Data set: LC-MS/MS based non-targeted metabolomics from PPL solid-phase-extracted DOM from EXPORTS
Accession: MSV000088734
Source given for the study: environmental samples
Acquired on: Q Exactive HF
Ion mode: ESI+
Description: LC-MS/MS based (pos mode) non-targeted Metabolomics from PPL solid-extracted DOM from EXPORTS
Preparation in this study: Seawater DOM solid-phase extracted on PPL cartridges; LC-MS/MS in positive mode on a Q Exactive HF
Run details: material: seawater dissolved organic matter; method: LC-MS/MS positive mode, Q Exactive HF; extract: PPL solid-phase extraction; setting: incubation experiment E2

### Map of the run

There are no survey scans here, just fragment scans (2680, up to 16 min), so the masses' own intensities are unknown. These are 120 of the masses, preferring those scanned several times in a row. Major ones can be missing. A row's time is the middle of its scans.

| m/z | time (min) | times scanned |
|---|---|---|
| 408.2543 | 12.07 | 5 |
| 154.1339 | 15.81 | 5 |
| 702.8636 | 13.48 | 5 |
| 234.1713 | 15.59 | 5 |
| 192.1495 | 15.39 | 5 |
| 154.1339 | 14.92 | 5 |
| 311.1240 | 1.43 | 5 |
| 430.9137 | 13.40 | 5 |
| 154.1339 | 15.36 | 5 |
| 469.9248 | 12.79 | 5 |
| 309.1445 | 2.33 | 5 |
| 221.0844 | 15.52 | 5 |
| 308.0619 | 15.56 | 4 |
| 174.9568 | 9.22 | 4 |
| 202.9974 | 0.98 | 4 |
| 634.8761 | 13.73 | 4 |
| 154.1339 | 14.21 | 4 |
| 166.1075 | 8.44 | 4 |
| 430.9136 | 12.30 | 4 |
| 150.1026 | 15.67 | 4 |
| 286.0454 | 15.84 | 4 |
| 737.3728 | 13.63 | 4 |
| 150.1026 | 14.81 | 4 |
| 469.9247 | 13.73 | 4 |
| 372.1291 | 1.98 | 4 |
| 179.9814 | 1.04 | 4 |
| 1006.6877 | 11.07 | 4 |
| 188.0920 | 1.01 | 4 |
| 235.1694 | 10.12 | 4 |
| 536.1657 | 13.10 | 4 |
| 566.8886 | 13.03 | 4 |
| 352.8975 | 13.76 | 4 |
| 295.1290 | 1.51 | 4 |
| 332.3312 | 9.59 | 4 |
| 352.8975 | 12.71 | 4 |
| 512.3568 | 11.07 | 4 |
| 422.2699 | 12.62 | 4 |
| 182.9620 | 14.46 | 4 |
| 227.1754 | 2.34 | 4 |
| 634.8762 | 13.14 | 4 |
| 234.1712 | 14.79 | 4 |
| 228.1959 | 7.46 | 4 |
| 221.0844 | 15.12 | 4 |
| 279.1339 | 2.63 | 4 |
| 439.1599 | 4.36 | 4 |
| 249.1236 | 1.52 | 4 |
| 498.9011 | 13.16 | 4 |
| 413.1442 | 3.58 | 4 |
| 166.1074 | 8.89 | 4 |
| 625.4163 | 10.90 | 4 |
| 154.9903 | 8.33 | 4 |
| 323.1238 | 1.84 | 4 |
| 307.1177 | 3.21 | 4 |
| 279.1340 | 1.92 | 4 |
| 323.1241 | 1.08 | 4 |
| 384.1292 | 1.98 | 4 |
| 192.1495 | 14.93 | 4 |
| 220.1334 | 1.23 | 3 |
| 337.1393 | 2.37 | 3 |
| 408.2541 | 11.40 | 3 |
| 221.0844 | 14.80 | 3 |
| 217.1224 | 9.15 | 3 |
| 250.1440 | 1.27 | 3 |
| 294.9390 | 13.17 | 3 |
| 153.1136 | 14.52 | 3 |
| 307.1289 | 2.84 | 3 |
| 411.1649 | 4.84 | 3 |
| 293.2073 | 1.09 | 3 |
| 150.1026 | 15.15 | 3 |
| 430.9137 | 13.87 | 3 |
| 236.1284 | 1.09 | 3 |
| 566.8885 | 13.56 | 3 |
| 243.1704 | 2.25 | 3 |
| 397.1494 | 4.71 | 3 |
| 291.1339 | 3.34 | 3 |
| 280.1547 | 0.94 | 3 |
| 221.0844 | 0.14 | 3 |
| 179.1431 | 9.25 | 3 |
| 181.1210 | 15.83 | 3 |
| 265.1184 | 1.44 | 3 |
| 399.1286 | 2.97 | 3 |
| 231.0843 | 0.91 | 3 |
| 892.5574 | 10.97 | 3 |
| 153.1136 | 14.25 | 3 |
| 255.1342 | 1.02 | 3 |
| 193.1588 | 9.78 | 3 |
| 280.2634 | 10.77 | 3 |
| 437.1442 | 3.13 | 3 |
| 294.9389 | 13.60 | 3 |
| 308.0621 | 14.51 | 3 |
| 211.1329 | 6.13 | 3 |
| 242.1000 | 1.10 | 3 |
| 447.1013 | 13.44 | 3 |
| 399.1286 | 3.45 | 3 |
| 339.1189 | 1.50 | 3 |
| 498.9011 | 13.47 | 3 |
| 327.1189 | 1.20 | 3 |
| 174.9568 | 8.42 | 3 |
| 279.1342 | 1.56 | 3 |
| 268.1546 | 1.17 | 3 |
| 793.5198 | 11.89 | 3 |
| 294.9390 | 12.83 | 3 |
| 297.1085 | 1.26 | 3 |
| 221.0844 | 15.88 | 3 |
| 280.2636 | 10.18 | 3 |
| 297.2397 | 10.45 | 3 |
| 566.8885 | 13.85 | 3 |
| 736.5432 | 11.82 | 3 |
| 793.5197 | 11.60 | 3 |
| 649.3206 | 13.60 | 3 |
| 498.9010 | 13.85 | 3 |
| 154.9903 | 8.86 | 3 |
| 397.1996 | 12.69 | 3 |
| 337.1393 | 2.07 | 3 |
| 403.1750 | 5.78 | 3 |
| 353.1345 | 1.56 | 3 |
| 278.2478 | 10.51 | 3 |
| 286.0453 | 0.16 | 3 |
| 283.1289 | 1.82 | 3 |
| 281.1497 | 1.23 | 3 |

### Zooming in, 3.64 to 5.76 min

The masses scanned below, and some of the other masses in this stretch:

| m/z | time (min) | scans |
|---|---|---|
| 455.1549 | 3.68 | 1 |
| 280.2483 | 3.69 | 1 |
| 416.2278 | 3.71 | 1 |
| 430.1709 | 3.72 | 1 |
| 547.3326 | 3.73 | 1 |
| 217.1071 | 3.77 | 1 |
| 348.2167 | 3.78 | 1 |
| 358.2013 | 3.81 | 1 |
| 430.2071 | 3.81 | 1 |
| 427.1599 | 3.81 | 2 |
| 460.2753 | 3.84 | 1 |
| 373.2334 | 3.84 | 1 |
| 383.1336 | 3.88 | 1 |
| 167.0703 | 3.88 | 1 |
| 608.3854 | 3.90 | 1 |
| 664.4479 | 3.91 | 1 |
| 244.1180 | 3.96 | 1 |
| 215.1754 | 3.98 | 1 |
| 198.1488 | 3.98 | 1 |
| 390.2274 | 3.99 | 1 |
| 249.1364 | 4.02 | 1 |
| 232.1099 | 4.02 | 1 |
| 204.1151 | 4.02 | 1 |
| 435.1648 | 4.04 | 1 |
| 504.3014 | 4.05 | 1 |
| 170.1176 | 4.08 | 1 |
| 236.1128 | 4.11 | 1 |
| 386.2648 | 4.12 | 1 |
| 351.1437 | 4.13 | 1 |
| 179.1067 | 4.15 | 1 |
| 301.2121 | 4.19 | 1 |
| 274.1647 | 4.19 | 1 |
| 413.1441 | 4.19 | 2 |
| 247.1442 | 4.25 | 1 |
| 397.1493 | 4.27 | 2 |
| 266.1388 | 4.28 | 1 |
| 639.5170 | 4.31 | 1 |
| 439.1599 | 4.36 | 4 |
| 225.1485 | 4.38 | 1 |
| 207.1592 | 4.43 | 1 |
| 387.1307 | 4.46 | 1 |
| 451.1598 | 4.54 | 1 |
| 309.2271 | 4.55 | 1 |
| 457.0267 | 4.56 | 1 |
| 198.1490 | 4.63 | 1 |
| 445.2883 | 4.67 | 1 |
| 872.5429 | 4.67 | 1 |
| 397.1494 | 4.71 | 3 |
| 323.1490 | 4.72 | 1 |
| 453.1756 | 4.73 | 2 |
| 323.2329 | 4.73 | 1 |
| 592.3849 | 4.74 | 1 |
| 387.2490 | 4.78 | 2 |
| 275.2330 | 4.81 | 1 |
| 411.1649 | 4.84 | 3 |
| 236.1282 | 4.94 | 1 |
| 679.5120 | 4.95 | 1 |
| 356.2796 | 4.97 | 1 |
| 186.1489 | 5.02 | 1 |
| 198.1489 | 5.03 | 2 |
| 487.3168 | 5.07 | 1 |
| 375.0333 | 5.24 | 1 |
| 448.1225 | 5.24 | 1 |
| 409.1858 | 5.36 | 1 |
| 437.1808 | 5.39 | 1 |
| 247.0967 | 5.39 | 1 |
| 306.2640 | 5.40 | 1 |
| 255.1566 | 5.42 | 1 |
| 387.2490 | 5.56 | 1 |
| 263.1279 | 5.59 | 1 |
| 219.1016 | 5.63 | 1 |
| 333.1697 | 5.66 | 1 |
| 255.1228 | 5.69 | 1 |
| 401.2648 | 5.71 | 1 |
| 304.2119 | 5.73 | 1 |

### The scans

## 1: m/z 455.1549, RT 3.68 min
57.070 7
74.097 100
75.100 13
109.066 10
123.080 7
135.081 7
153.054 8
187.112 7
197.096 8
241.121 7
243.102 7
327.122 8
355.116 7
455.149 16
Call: Best ion formula, uncertain: C21H27O11+. Another ion of the same compound would help confirm this. Much of the strong signal is not assigned to this ion.

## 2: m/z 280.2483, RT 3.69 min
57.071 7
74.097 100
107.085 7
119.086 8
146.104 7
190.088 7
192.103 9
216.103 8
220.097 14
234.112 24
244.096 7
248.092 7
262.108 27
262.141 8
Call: Small ions: 74.097 C4H12N+.

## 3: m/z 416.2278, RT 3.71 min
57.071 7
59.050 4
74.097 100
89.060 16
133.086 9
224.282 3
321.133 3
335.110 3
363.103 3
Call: Best ion formula, uncertain: C20H34NO8+. The call may need more than this one scan. Estimated probability 0.57.
Peaks: 133.086: C6H13O3+ | 89.060: C4H9O2+ | 74.097: C4H12N+ | 57.071: C4H9+

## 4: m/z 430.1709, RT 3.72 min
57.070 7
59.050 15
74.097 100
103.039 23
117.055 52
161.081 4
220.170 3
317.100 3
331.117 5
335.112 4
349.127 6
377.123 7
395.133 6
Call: Best ion formula, uncertain: C19H28NO10+. Estimated probability 0.52.
Peaks: 377.123: C19H21O8+ (loss of 2 H2O + NH3) | 117.055: C5H9O3+ | 103.039: C4H7O3+ | 74.097: C4H12N+ | 59.050: C3H7O+ | 57.070: C4H9+

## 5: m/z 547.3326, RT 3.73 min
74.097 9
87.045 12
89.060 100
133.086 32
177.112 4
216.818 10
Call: Likely dodecaethylene glycol, OCCOCCOCCOCCOCCOCCOCCOCCOCCOCCOCCOCCO (C24H50O13, [M+H]+). Estimated probability 0.83.
Candidates for C24H50O13 [M+H]+, with the chance of each: dodecaethylene glycol, OCCOCCOCCOCCOCCOCCOCCOCCOCCOCCOCCOCCO: 0.83 | not listed: 0.17
Peaks: 177.112: C8H17O4+ (piece *CCOCCOCCOCCO) | 133.086: C6H13O3+ (piece *CCOCCOCCO) | 89.060: C4H9O2+ (piece *CCOCCO) | 87.045: C4H7O2+

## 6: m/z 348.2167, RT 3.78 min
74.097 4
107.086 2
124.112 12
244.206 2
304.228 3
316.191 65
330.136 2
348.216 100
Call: C20H30NO4+; most likely C20H29NO4 as [M+H]+. No structure assigned.

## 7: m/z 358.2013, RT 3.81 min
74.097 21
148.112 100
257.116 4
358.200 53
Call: Best ion formula, uncertain: C21H28NO4+. Estimated probability 0.87.
Peaks: 358.200: precursor | 148.112: C10H14N+ | 74.097: C4H12N+

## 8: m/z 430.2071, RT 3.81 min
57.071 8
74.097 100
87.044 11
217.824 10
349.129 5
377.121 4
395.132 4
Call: Best ion formula, uncertain: C20H32NO9+. The call may need more than this one scan. Estimated probability 0.79.
Peaks: 349.129: C18H21O7+ | 87.044: C4H7O2+ | 57.071: C4H9+

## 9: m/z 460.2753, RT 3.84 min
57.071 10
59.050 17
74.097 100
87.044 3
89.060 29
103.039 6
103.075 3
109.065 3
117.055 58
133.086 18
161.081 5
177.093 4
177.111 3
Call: Best ion formula, uncertain: C19H42NO11+. Estimated probability 0.79. Class: Carboxylic acids and derivatives.
Peaks: 161.081: C7H13O4+ | 133.086: C6H13O3+ | 117.055: C5H9O3+ | 103.039: C4H7O3+ | 89.060: C4H9O2+ | 59.050: C3H7O+ | 57.071: C4H9+

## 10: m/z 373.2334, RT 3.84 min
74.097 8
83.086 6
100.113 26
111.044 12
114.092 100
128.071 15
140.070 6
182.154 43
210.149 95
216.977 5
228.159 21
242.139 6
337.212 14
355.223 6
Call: Tentatively O=C(O)CCCCC(=O)NCCCCCCNC(=O)CCCCC(=O)O or a related isomer (C18H32N2O6, [M+H]+). Estimated probability 0.51. Class: Carboxylic acids and derivatives.
Candidates for C18H32N2O6 [M+H]+, with the chance of each: O=C(O)CCCCC(=O)NCCCCCCNC(=O)CCCCC(=O)O: 0.25 | not listed: 0.75
Peaks: 355.223: C18H31N2O5+ (loss of H2O) | 337.212: C18H29N2O4+ (loss of 2 H2O) | 242.139: C12H20NO4+ | 228.159: C12H22NO3+ | 210.149: C12H20NO2+ | 182.154: C11H20NO+ | 140.070: C7H10NO2+ | 128.071: C6H10NO2+ | 114.092: C6H12NO+ | 111.044: C6H7O2+ | 100.113: C6H14N+ | 83.086: C6H11+ | 74.097: C4H12N+

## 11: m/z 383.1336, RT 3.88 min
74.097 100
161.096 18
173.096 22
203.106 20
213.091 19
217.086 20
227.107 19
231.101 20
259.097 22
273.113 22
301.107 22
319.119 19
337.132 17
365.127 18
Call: C18H23O9+; most likely C18H22O9 as [M+H]+. No structure assigned. Estimated probability 0.94.
Peaks: 319.119: C17H19O6+ (loss of CH2O2 + H2O) | 301.107: C17H17O5+ | 273.113: C16H17O4+ | 259.097: C15H15O4+ | 231.101: C14H15O3+ | 227.107: C15H15O2+ | 217.086: C13H13O3+ | 213.091: C14H13O2+ | 173.096: C12H13O+ | 161.096: C11H13O+

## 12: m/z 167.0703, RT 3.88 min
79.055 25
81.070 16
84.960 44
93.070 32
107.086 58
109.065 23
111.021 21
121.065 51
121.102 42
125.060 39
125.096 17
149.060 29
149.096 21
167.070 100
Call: The ion is C9H11O3+. Estimated probability 1.00.
Peaks: 167.070: precursor | 149.060: C9H9O2+ (loss of H2O) | 125.060: C7H9O2+ (loss of C2H2O) | 121.065: C8H9O+ (loss of CH2O2) | 109.065: C7H9O+ (loss of C2H2O2) | 93.070: C7H9+ (loss of C2H2O3) | 81.070: C6H9+ (loss of C3H2O3) | 79.055: C6H7+ (loss of C3H4O3)

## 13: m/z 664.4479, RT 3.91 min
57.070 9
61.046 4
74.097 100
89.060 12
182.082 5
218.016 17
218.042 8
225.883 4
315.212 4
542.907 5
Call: Small ions: 89.060 C4H9O2+, 74.097 C4H12N+, 57.070 C4H9+.

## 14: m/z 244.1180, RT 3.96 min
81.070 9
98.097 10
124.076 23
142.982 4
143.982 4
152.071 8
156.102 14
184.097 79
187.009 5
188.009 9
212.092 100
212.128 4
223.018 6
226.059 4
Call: C11H18NO5+; most likely C11H17NO5 as [M+H]+. No structure assigned. Estimated probability 0.95. Class: Carboxylic acids and derivatives.
Peaks: 212.092: C10H14NO4+ (loss of CH4O) | 184.097: C9H14NO3+ (loss of C2H4O2) | 156.102: C8H14NO2+ (loss of C3H4O3) | 152.071: C8H10NO2+ (loss of C3H8O3) | 124.076: C7H10NO+ | 98.097: C6H12N+ | 81.070: C6H9+

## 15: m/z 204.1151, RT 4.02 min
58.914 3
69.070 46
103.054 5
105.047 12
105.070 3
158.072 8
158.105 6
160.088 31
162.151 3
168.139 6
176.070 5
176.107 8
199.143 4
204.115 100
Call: The ion is C10H19ClNO+. May be an in-source fragment. Estimated probability 0.97.
Peaks: 204.115: precursor | 168.139: C10H18NO+ (loss of HCl) | 105.070: C8H9+ | 105.047: C5H10Cl+ (loss of C5H9NO) | 69.070: C5H9+

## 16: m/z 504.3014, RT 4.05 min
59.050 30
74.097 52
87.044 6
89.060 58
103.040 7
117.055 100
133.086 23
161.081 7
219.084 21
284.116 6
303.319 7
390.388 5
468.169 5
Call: The ion is C21H46NO12+. Estimated probability 0.98.
Peaks: 161.081: C7H13O4+ | 133.086: C6H13O3+ | 117.055: C5H9O3+ | 103.040: C4H7O3+ | 89.060: C4H9O2+ | 87.044: C4H7O2+ | 59.050: C3H7O+

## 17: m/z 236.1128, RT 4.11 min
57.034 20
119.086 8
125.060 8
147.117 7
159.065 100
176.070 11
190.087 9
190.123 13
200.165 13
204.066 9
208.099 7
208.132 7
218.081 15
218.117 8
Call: The ion is C9H18NO6+. Estimated probability 0.96.
Candidates for C9H14O6 [M+NH4]+, with the chance of each: triacetin, CC(=O)OCC(COC(C)=O)OC(C)=O: 0.43 | not listed: 0.57
Peaks: 159.065: C7H11O4+ (loss of C2H7NO2) | 125.060: C7H9O2+ | 57.034: C3H5O+

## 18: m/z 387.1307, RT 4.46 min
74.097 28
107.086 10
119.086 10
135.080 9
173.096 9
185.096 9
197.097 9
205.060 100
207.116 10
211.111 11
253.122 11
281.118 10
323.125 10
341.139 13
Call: The ion is C12H30NaO8P2+. Another ion of the same compound would help confirm this. Estimated probability 0.98.
Peaks: 207.116: C9H20O3P+ | 205.060: C6H15NaO4P+ | 173.096: C12H13O+ | 135.080: C9H11O+ | 119.086: C9H11+ | 107.086: C8H11+

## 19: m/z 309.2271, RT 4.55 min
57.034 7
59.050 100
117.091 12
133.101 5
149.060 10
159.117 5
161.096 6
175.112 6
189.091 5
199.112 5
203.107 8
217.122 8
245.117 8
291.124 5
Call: C15H33O6+; most likely C15H32O6 as [M+H]+. No structure assigned. Estimated probability 0.96.
Peaks: 161.096: C11H13O+ | 159.117: C12H15+ | 133.101: C10H13+ | 117.091: C6H13O2+ | 59.050: C3H7O+ | 57.034: C3H5O+

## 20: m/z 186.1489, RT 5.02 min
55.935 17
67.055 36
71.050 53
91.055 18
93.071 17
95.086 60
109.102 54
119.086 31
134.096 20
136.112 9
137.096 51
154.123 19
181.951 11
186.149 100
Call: C10H20NO2+; most likely C10H19NO2 as [M+H]+. No structure assigned. Estimated probability 0.89.
Peaks: 186.149: precursor | 154.123: C9H16NO+ (loss of CH4O) | 137.096: C9H13O+ | 136.112: C9H14N+ | 134.096: C9H12N+ | 119.086: C9H11+ | 109.102: C8H13+ (loss of C2H7NO2) | 95.086: C7H11+ (loss of C3H9NO2) | 93.071: C7H9+ | 91.055: C7H7+ | 71.050: C4H7O+ | 67.055: C5H7+

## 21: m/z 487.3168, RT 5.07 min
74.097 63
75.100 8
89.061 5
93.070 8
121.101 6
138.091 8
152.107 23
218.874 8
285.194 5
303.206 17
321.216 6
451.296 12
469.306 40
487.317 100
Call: The ion is C28H43N2O5+. Estimated probability 0.98.
Peaks: 487.317: precursor | 469.306: C28H41N2O4+ (loss of H2O) | 451.296: C28H39N2O3+ (loss of 2 H2O) | 152.107: C9H14NO+ | 138.091: C8H12NO+ | 121.101: C9H13+ | 93.070: C7H9+ | 74.097: C4H12N+

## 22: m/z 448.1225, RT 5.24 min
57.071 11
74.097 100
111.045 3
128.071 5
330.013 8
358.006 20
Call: Small ions: 128.071 C6H10NO2+, 74.097 C4H12N+.

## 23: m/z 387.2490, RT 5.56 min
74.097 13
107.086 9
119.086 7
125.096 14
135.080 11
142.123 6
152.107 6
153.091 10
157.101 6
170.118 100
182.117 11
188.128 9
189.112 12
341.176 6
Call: Best ion formula, uncertain: C19H35N2O6+. Another ion of the same compound would help confirm this. Estimated probability 0.69.
Peaks: 189.112: C9H17O4+ | 188.128: C9H18NO3+ | 170.118: C9H16NO2+ | 157.101: C12H13+ | 153.091: C9H13O2+ | 152.107: C9H14NO+ | 142.123: C8H16NO+ | 135.080: C9H11O+ | 125.096: C8H13O+ | 119.086: C9H11+ | 107.086: C8H11+ | 74.097: C4H12N+

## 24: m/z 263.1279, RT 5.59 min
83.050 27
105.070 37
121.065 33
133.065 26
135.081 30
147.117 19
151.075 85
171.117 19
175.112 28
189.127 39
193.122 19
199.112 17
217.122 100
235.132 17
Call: The ion is C15H19O4+. Estimated probability 1.00.
Peaks: 217.122: C14H17O2+ (loss of CH2O2) | 199.112: C14H15O+ (loss of CH2O2 + H2O) | 193.122: C12H17O2+ (loss of C3H2O2) | 189.127: C13H17O+ (loss of C2H2O3) | 175.112: C12H15O+ (loss of C3H4O3) | 171.117: C13H15+ (loss of C2H4O4) | 151.075: C9H11O2+ | 147.117: C11H15+ | 135.081: C9H11O+ | 133.065: C9H9O+ | 121.065: C8H9O+ | 105.070: C8H9+ | 83.050: C5H7O+

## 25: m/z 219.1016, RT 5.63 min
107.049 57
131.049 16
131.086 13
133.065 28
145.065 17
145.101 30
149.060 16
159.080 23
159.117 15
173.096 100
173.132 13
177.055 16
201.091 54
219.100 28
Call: The ion is C13H15O3+. Estimated probability 1.00.
Peaks: 219.100: precursor | 201.091: C13H13O2+ (loss of H2O) | 177.055: C10H9O3+ (loss of C3H6) | 173.096: C12H13O+ (loss of CH2O2) | 159.080: C11H11O+ (loss of C2H4O2) | 149.060: C9H9O2+ (loss of C4H6O) | 145.101: C11H13+ (loss of C2H2O3) | 145.065: C10H9O+ (loss of C3H6O2) | 133.065: C9H9O+ (loss of C4H6O2) | 131.086: C10H11+ (loss of C3H4O3) | 131.049: C9H7O+ (loss of C4H8O2) | 107.049: C7H7O+

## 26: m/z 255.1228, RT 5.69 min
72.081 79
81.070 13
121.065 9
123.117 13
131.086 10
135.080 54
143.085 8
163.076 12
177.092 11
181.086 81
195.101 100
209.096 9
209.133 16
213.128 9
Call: The ion is C13H19O5+. Estimated probability 0.96.
Candidates for C13H18O5 [M+H]+, with the chance of each: CC(=O)OC1CC2C(=O)OC(C)C2C(C=O)C1C: 0.05 | COC(=O)C1=COC(OC(C)=O)C2C(C)CCC12: 0.04 | COC(=O)CC1CCC2OC3CC2(CC2OC23)O1: 0.04 | not listed: 0.87
Peaks: 195.101: C11H15O3+ (loss of C2H4O2) | 181.086: C10H13O3+ (loss of C3H6O2) | 177.092: C11H13O2+ (loss of C2H6O3) | 163.076: C10H11O2+ (loss of C3H8O3) | 143.085: C11H11+ | 135.080: C9H11O+ | 131.086: C10H11+ | 123.117: C9H15+ | 121.065: C8H9O+ | 81.070: C6H9+

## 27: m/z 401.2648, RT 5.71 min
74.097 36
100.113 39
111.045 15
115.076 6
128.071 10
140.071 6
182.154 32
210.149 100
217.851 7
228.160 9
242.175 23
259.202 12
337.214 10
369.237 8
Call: C20H37N2O6+; most likely C20H36N2O6 as [M+H]+. No structure assigned. Estimated probability 0.96.
Candidates for C20H36N2O6 [M+H]+, with the chance of each: COC(=O)CCCCC(=O)NCCCCCCNC(=O)CCCCC(=O)OC: 0.24 | O=C(O)CCCCCC(=O)NCCCCCCNC(=O)CCCCCC(=O)O: 0.03 | not listed: 0.73
Peaks: 337.214: C18H29N2O4+ | 259.202: C13H27N2O3+ | 242.175: C13H24NO3+ | 228.160: C12H22NO3+ | 210.149: C12H20NO2+ | 182.154: C11H20NO+ | 140.071: C7H10NO2+ | 128.071: C6H10NO2+ | 115.076: C6H11O2+ | 111.045: C6H7O2+ | 100.113: C6H14N+ | 74.097: C4H12N+

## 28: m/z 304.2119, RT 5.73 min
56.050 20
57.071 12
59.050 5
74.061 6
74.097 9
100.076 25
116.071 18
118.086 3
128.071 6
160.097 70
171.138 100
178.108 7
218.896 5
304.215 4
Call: C15H30NO5+; most likely C15H29NO5 as [M+H]+. No structure assigned. Estimated probability 0.89.
Peaks: 304.215: precursor | 178.108: C7H16NO4+ | 171.138: C10H19O2+ | 160.097: C7H14NO3+ | 128.071: C6H10NO2+ | 116.071: C5H10NO2+ | 100.076: C5H10NO+ | 74.097: C4H12N+ | 74.061: C3H8NO+ | 59.050: C3H7O+ | 57.071: C4H9+ | 56.050: C3H6N+

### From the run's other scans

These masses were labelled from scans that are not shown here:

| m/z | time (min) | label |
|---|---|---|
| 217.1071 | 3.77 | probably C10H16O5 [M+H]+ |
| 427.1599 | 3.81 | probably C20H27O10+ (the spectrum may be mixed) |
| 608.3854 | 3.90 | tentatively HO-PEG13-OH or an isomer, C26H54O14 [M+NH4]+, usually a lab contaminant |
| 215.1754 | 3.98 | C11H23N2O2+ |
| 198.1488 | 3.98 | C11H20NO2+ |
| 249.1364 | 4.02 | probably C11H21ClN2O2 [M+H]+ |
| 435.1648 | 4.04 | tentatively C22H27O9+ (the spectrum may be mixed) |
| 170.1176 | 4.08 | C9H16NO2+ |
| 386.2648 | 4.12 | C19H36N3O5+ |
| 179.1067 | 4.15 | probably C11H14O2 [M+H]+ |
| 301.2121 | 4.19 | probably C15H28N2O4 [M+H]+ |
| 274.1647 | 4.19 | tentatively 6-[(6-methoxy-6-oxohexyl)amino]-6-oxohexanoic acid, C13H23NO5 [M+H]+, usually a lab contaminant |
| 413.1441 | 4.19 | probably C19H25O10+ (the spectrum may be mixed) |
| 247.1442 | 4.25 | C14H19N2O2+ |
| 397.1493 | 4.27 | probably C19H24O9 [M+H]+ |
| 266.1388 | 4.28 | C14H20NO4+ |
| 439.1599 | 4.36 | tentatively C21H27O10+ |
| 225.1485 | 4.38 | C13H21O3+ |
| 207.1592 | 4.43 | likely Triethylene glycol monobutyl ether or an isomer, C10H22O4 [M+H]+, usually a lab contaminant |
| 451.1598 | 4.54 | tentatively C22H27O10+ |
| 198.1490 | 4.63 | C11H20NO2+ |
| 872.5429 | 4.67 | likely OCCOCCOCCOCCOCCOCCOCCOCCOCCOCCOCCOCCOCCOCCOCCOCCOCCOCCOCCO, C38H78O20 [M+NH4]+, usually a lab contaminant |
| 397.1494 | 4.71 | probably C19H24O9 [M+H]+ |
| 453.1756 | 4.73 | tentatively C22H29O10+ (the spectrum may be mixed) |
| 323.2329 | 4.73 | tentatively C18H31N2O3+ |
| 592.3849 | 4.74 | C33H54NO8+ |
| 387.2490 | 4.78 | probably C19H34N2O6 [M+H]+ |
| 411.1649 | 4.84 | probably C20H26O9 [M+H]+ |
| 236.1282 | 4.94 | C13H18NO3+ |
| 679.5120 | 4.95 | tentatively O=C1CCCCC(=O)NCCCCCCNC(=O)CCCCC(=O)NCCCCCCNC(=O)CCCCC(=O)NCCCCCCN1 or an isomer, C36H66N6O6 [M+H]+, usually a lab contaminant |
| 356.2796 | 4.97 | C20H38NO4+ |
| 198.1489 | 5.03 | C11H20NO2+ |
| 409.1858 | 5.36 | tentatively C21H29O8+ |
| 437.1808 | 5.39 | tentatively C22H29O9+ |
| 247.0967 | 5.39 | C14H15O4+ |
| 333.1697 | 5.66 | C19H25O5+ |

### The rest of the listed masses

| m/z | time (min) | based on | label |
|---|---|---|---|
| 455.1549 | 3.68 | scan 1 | tentatively C21H27O11+ (the spectrum may be mixed) |
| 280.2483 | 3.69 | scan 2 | unassigned |
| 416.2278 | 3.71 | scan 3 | tentatively C20H34NO8+ |
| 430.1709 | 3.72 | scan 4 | tentatively C19H28NO10+ |
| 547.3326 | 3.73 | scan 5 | likely dodecaethylene glycol, C24H50O13 [M+H]+, usually a lab contaminant |
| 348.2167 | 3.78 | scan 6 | probably C20H29NO4 [M+H]+ |
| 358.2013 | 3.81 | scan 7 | tentatively C21H28NO4+ |
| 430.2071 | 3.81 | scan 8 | tentatively C20H32NO9+ |
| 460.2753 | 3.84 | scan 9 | tentatively C19H42NO11+, in a PEG-type series, so probably a contaminant |
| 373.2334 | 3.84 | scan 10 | tentatively O=C(O)CCCCC(=O)NCCCCCCNC(=O)CCCCC(=O)O or an isomer, C18H32N2O6 [M+H]+, usually a lab contaminant |
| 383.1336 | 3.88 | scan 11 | probably C18H22O9 [M+H]+ |
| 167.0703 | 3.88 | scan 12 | C9H11O3+ |
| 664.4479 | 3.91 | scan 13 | unassigned |
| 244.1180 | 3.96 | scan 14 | probably C11H17NO5 [M+H]+ |
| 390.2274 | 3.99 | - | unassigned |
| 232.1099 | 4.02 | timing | probably [M+H-NH3]+ of the molecule that gives 249.1364 (C11H21ClN2O2) |
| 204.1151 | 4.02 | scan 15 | probably C10H19ClNO+ |
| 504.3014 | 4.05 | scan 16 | C21H46NO12+, in a PEG-type series, so probably a contaminant |
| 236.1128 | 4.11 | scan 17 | C9H18NO6+ |
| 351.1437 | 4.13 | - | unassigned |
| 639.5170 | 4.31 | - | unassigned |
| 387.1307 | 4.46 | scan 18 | probably C12H30NaO8P2+ |
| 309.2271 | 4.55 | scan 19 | probably C15H32O6 [M+H]+ |
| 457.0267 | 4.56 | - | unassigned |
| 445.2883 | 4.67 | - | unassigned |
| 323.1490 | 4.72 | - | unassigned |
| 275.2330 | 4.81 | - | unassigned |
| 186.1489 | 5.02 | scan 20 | probably C10H19NO2 [M+H]+ |
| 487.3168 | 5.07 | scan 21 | C28H43N2O5+ |
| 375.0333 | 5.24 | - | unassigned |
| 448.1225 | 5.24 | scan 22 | unassigned |
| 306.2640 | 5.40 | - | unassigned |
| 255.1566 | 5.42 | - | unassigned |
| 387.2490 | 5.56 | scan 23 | tentatively C19H35N2O6+ |
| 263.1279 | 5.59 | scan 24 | C15H19O4+ |
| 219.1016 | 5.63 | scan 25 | C13H15O3+ |
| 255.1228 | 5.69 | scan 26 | C13H19O5+ |
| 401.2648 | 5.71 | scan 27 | probably C20H36N2O6 [M+H]+ |
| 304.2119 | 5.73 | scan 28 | probably C15H29NO5 [M+H]+ |

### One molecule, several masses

- At 4.02 min, 2 masses probably come from one molecule, C11H21ClN2O2: 249.1364 [M+H]+ and 232.1099 [M+H-NH3]+.